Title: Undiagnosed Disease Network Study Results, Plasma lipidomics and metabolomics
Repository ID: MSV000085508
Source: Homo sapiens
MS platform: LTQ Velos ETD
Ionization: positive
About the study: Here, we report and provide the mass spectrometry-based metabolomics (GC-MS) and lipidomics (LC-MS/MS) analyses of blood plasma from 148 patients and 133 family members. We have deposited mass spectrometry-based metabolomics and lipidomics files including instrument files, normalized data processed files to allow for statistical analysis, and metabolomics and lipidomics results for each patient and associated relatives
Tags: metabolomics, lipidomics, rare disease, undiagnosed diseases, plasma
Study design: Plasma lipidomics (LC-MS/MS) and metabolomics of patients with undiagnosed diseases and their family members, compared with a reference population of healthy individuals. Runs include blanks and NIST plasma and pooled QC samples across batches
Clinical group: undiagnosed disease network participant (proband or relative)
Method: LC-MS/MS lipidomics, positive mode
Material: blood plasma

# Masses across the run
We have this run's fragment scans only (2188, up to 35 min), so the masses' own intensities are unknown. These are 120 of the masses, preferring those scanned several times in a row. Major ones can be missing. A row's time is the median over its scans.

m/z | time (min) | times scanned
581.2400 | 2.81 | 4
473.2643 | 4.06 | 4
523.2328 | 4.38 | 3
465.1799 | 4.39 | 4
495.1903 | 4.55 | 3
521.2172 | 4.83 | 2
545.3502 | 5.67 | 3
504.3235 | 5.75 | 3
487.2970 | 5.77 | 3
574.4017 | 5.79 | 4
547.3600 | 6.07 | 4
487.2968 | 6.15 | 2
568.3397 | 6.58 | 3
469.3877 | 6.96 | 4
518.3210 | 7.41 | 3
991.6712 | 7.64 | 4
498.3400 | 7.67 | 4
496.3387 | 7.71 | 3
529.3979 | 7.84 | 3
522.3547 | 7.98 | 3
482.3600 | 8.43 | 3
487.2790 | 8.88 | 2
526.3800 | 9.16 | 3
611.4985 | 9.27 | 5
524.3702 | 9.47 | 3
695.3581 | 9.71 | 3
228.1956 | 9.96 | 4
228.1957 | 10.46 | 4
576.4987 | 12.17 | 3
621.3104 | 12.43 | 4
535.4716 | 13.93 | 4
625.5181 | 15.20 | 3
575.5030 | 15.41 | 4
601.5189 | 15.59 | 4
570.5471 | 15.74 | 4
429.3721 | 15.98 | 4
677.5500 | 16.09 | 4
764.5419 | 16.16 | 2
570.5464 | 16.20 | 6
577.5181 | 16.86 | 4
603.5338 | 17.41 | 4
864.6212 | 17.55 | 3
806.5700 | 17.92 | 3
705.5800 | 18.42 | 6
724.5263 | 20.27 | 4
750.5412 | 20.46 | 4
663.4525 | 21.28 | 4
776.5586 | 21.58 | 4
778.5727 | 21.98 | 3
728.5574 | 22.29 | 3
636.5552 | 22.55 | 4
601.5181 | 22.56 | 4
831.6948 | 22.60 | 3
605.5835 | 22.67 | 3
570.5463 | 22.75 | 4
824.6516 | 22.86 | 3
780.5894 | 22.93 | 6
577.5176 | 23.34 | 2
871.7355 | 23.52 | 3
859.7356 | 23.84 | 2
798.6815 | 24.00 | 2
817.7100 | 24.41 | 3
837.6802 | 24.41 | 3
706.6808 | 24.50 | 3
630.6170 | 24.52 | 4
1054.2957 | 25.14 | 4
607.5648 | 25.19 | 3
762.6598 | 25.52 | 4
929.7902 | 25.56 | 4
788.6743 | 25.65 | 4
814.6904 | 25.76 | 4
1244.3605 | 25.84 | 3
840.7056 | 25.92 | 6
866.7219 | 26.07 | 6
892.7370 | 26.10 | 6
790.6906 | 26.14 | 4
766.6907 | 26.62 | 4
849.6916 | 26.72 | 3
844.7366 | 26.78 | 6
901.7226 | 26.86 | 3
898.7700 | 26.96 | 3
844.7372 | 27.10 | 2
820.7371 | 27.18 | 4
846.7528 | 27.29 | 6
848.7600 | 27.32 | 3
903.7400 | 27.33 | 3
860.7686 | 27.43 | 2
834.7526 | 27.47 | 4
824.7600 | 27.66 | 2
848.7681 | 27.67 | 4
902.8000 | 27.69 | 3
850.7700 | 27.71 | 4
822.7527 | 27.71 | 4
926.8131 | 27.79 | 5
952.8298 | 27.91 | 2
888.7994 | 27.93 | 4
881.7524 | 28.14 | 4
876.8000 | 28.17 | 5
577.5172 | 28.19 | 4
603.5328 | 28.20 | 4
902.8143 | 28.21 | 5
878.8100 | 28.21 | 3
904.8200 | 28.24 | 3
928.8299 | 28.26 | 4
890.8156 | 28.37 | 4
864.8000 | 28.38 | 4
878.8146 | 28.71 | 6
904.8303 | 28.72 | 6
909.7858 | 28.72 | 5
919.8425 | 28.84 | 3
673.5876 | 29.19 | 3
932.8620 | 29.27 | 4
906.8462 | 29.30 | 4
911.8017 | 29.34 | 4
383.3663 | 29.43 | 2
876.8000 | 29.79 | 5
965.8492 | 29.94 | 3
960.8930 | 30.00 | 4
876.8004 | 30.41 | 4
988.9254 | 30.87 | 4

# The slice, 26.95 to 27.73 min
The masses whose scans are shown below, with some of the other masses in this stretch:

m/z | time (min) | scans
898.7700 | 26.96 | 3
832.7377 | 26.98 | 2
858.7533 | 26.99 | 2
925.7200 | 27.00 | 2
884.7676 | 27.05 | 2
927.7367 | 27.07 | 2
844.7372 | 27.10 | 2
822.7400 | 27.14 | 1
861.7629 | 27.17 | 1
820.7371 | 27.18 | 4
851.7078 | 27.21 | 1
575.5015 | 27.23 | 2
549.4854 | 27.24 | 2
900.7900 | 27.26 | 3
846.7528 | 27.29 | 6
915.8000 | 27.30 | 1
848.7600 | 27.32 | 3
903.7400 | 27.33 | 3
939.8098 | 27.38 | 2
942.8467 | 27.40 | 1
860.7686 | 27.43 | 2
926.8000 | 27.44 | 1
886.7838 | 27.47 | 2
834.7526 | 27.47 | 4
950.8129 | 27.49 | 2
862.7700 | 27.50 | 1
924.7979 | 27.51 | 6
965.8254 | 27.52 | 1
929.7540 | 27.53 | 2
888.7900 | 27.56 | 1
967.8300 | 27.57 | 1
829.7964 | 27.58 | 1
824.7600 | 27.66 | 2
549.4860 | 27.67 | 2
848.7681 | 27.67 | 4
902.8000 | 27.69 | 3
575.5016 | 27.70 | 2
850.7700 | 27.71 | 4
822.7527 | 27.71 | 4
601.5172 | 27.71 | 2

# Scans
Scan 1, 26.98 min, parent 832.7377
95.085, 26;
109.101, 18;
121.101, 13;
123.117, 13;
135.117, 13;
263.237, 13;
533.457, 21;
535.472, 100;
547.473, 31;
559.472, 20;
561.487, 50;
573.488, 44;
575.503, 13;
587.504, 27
Lipid: TG 49:3 (C52H94O6, [M+NH4]+). Sum composition; the individual chains are not resolved.
Annotated peaks:
  95.085 C7H11+
  109.101 C8H13+
  121.101 C9H13+
  123.117 C9H15+
  135.117 C10H15+
  263.237 C18H31O+
  533.457 C34H61O4+
  535.472 C34H63O4+
  547.473 C35H63O4+
  559.472 C36H63O4+
  561.487 C36H65O4+
  573.488 C37H65O4+
  575.503 C37H67O4+
  587.504 C38H67O4+

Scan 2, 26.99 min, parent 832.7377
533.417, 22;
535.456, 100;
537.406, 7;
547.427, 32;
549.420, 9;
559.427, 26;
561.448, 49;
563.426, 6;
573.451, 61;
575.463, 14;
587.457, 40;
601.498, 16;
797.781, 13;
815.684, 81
Tentative composition C52H98NO6+. Some main peaks are unassigned, so the spectrum may be mixed.

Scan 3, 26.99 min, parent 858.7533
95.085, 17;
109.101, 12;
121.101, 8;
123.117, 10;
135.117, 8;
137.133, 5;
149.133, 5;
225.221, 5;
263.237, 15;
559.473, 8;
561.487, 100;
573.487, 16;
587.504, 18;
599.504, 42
Lipid: TG 51:4 (C54H96O6, [M+NH4]+).
Annotated peaks:
  95.085 C7H11+
  109.101 C8H13+
  121.101 C9H13+
  123.117 C9H15+
  135.117 C10H15+
  137.133 C10H17+
  149.133 C11H17+
  225.221 C15H29O+
  263.237 C18H31O+
  559.473 C36H63O4+
  561.487 C36H65O4+
  573.487 C37H65O4+
  587.504 C38H67O4+
  599.504 C39H67O4+

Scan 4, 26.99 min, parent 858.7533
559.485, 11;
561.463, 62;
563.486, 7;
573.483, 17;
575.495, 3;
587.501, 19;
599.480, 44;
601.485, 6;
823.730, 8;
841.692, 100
Tentative composition C54H100NO6+. Some main peaks are unassigned, so the spectrum may be mixed.

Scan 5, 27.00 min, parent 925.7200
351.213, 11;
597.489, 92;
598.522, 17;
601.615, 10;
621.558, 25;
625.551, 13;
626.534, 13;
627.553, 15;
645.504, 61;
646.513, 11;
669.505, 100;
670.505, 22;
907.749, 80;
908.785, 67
Likely formula C59H98O6 ([M+Na]+, ion C59H98NaO6+). Class: Glycerolipids. This scan alone may not settle the call.
Annotated peaks:
  351.213 C18H32NaO5+
  597.489 C39H65O4+
  625.551 C40H74NaO3+
  627.553 C38H75O6+
  645.504 C38H70NaO6+
  669.505 C40H70NaO6+

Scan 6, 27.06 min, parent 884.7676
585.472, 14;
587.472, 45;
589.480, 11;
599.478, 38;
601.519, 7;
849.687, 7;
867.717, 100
Tentative composition C56H102NO6+. Some main peaks are unassigned, so the spectrum may be mixed.

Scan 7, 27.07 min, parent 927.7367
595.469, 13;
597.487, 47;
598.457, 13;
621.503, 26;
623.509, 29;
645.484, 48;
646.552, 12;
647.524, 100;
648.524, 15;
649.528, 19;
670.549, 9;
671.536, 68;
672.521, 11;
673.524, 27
Likely formula C59H100O6 ([M+Na]+, ion C59H100NaO6+). Class: Glycerolipids. This scan alone may not settle the call.
Annotated peaks:
  595.469 C37H64NaO4+
  645.484 C41H66NaO4+
  671.536 C44H72NaO3+

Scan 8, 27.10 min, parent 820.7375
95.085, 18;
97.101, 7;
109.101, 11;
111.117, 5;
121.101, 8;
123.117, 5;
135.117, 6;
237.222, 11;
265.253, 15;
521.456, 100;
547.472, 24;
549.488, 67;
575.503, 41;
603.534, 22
Lipid: TG 48:2 (C51H94O6, [M+NH4]+). Only the total of carbons and double bonds is known.
Annotated peaks:
  95.085 C7H11+
  97.101 C7H13+
  109.101 C8H13+
  111.117 C8H15+
  121.101 C9H13+
  123.117 C9H15+
  135.117 C10H15+
  237.222 C16H29O+
  265.253 C18H33O+
  521.456 C33H61O4+
  547.472 C35H63O4+
  549.488 C35H65O4+
  575.503 C37H67O4+
  603.534 C39H71O4+

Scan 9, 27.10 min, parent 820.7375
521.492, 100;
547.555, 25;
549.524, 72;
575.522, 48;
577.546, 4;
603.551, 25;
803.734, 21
Tentative composition C51H98NO6+.
Annotated peaks:
  521.492 C34H65O3+
  549.524 C36H69O3+
  803.734 C51H97NO5+•

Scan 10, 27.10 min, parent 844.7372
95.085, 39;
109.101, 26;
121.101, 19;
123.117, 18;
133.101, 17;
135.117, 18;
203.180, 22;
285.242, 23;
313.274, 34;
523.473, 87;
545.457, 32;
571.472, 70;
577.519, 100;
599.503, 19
Level 3: TG 50:4 | C53H94O6 | [M+NH4]+.
Annotated peaks:
  95.085 C7H11+
  109.101 C8H13+
  121.101 C9H13+
  123.117 C9H15+
  133.101 C10H13+
  135.117 C10H15+
  203.180 C15H23+
  285.242 C17H33O3+
  313.274 C19H37O3+
  523.473 C33H63O4+
  545.457 C35H61O4+
  571.472 C37H63O4+
  577.519 C37H69O4+
  599.503 C39H67O4+

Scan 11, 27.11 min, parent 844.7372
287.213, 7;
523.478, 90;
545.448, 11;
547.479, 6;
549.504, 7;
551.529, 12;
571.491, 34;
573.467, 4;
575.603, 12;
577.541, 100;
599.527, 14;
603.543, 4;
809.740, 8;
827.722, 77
Tentative composition C53H98NO6+. This scan alone may not settle the call.

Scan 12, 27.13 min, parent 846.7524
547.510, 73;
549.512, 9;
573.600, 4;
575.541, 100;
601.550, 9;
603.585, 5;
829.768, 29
Tentative composition C53H100NO6+.
Annotated peaks:
  547.510 C36H67O3+
  575.541 C38H71O3+

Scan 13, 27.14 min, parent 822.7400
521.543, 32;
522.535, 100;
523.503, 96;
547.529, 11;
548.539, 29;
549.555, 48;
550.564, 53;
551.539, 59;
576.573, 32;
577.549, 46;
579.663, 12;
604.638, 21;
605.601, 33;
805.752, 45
Tentative composition C51H98NO6+. What was isolated is the M+2 isotope of that ion.

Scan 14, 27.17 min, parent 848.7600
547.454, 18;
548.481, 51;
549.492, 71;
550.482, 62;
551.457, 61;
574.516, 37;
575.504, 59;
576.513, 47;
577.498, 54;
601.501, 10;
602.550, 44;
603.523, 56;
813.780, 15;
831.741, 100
Tentative composition C53H100NO6+. What was isolated is the M+2 isotope of that ion.

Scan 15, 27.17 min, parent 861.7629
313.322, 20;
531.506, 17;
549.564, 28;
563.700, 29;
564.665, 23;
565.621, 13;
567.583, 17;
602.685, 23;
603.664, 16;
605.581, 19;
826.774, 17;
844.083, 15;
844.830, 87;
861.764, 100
Tentative composition C53H101N2O6+. Another ion of the same compound would help confirm this.

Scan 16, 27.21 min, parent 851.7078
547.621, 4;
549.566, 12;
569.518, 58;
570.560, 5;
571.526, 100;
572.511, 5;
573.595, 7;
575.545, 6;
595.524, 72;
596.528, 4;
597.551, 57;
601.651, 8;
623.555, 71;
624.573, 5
Composition C53H96NaO6+; not identified further. This scan alone may not settle the call.

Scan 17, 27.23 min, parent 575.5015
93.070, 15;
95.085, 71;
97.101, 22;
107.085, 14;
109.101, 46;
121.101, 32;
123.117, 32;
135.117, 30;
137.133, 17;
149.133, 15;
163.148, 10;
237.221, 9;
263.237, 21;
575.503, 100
Composition C37H67O4+; not identified further. Class: Glycerolipids.
Annotated peaks:
  93.070 C7H9+
  95.085 C7H11+
  97.101 C7H13+
  107.085 C8H11+
  109.101 C8H13+
  121.101 C9H13+
  123.117 C9H15+
  135.117 C10H15+
  137.133 C10H17+
  149.133 C11H17+
  163.148 C12H19+
  237.221 C16H29O+
  263.237 C18H31O+
  575.503 C37H67O4+ (precursor)

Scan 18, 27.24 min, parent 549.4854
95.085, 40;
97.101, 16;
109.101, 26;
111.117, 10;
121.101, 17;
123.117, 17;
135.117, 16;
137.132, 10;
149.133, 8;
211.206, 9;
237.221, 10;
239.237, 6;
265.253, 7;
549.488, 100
Likely formula C35H66O5 ([M+H-H2O]+, ion C35H65O4+). Class: Glycerolipids.
Annotated peaks:
  95.085 C7H11+
  97.101 C7H13+
  109.101 C8H13+
  111.117 C8H15+
  121.101 C9H13+
  123.117 C9H15+
  135.117 C10H15+
  137.132 C10H17+
  149.133 C11H17+
  211.206 C14H27O+
  237.221 C16H29O+
  239.237 C16H31O+
  265.253 C18H33O+
  549.488 C35H65O4+ (precursor)

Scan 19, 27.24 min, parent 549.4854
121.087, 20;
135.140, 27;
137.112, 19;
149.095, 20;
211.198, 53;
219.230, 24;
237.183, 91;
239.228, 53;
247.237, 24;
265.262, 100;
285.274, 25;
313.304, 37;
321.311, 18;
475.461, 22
Composition C35H65O4+; not identified further. This scan alone may not settle the call.

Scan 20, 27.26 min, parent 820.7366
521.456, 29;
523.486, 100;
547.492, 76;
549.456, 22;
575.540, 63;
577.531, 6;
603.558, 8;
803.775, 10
Composition C51H98NO6+; not identified further. Class: Glycerolipids. This scan alone may not settle the call.
Annotated peaks:
  521.456 C33H61O4+
  547.492 C32H67O6+
  575.540 C38H71O3+

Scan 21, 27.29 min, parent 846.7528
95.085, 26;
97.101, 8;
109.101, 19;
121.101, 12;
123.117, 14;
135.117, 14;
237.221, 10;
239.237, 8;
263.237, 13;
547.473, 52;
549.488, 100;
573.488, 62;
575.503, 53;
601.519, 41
[M+NH4]+ of TG 50:3, C53H96O6 (rule-based lipid annotation). Sum composition; the individual chains are not resolved.
Annotated peaks:
  95.085 C7H11+
  97.101 C7H13+
  109.101 C8H13+
  121.101 C9H13+
  123.117 C9H15+
  135.117 C10H15+
  237.221 C16H29O+
  239.237 C16H31O+
  263.237 C18H31O+
  547.473 C35H63O4+
  549.488 C35H65O4+
  573.488 C37H65O4+
  575.503 C37H67O4+
  601.519 C39H69O4+

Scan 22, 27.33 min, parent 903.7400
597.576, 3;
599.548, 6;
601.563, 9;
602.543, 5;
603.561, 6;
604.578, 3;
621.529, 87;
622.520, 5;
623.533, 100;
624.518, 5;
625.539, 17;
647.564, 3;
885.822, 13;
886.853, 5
Composition C57H100NaO6+; not identified further. This scan alone may not settle the call.

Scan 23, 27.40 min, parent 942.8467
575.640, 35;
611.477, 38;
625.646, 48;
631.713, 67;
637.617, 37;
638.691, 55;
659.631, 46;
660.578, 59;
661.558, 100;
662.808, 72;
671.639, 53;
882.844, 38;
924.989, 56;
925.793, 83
Tentative composition C60H112NO6+.

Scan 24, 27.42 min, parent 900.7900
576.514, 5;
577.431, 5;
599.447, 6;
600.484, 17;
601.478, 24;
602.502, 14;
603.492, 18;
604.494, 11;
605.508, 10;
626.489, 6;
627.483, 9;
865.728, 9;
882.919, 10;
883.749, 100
Composition C57H104NO6+; not identified further. What was isolated is the M+2 isotope of that ion.

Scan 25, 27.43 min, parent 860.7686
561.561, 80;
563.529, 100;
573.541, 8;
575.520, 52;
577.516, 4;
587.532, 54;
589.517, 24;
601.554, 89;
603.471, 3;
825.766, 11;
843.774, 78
Tentative composition C54H102NO6+.

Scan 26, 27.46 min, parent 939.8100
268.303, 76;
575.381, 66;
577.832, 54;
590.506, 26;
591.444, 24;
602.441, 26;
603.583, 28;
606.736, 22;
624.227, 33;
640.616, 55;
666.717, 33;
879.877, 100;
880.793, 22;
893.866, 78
Tentative composition C59H107N2O6+. Another ion of the same compound would help confirm this.

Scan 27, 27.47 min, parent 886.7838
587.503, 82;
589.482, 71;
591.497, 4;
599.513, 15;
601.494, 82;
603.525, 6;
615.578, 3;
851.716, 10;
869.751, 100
Composition C56H104NO6+; not identified further.

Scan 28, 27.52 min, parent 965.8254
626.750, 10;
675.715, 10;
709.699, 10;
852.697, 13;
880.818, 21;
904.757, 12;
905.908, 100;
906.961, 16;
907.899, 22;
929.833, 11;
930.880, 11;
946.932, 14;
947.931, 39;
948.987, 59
Tentative composition C61H109N2O6+. Another ion of the same compound would help confirm this.

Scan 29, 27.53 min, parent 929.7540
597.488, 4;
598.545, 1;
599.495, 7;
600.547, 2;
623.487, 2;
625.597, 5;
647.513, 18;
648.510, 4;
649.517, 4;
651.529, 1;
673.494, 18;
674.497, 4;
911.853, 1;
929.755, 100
Composition C59H102NaO6+; not identified further. This scan alone may not settle the call.

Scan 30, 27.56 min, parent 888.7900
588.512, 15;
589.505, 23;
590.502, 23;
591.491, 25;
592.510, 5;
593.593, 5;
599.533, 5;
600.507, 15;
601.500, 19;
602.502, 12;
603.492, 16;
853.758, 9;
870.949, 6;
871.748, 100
Composition C56H104NO6+; not identified further. What was isolated is the M+2 isotope of that ion.

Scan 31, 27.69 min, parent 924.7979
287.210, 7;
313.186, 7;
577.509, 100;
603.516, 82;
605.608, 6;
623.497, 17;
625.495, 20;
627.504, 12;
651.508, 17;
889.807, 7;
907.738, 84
Tentative composition C59H106NO6+. This scan alone may not settle the call.

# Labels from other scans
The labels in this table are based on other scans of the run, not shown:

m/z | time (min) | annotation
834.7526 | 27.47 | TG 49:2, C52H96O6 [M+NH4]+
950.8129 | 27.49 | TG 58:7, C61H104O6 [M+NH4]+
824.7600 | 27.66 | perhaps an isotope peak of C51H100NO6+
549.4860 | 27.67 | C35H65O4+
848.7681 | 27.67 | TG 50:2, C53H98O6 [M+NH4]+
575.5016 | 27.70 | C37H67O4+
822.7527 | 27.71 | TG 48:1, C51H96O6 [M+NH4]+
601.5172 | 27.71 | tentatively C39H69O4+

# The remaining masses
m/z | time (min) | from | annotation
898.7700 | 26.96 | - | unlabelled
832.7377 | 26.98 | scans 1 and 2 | TG 49:3, C52H94O6 [M+NH4]+
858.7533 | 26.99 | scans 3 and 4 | TG 51:4, C54H96O6 [M+NH4]+
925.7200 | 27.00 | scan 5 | probably C59H98O6 [M+Na]+
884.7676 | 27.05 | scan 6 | tentatively C56H102NO6+ (the spectrum may be mixed)
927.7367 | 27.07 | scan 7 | probably C59H100O6 [M+Na]+
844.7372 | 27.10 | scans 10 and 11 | TG 50:4, C53H94O6 [M+NH4]+
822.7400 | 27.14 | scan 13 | perhaps an isotope peak of C51H98NO6+
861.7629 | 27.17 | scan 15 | tentatively C53H101N2O6+
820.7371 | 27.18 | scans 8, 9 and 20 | TG 48:2, C51H94O6 [M+NH4]+
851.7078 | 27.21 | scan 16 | probably C53H96NaO6+
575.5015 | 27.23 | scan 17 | C37H67O4+
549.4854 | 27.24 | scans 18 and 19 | probably C35H66O5 [M+H-H2O]+
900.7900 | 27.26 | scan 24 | perhaps an isotope peak of C57H104NO6+
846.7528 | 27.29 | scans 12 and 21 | TG 50:3, C53H96O6 [M+NH4]+
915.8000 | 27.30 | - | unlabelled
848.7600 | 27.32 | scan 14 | perhaps an isotope peak of C53H100NO6+
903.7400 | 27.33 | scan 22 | probably C57H100NaO6+
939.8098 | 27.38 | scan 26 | tentatively C59H107N2O6+
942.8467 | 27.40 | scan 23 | tentatively C60H112NO6+
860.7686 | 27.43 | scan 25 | tentatively C54H102NO6+
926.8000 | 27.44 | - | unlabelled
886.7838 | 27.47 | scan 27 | probably C56H104NO6+
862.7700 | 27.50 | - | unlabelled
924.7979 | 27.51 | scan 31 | tentatively C59H106NO6+
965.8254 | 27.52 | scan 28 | tentatively C61H109N2O6+
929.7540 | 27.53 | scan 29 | probably C59H102NaO6+
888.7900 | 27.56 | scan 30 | perhaps an isotope peak of C56H104NO6+
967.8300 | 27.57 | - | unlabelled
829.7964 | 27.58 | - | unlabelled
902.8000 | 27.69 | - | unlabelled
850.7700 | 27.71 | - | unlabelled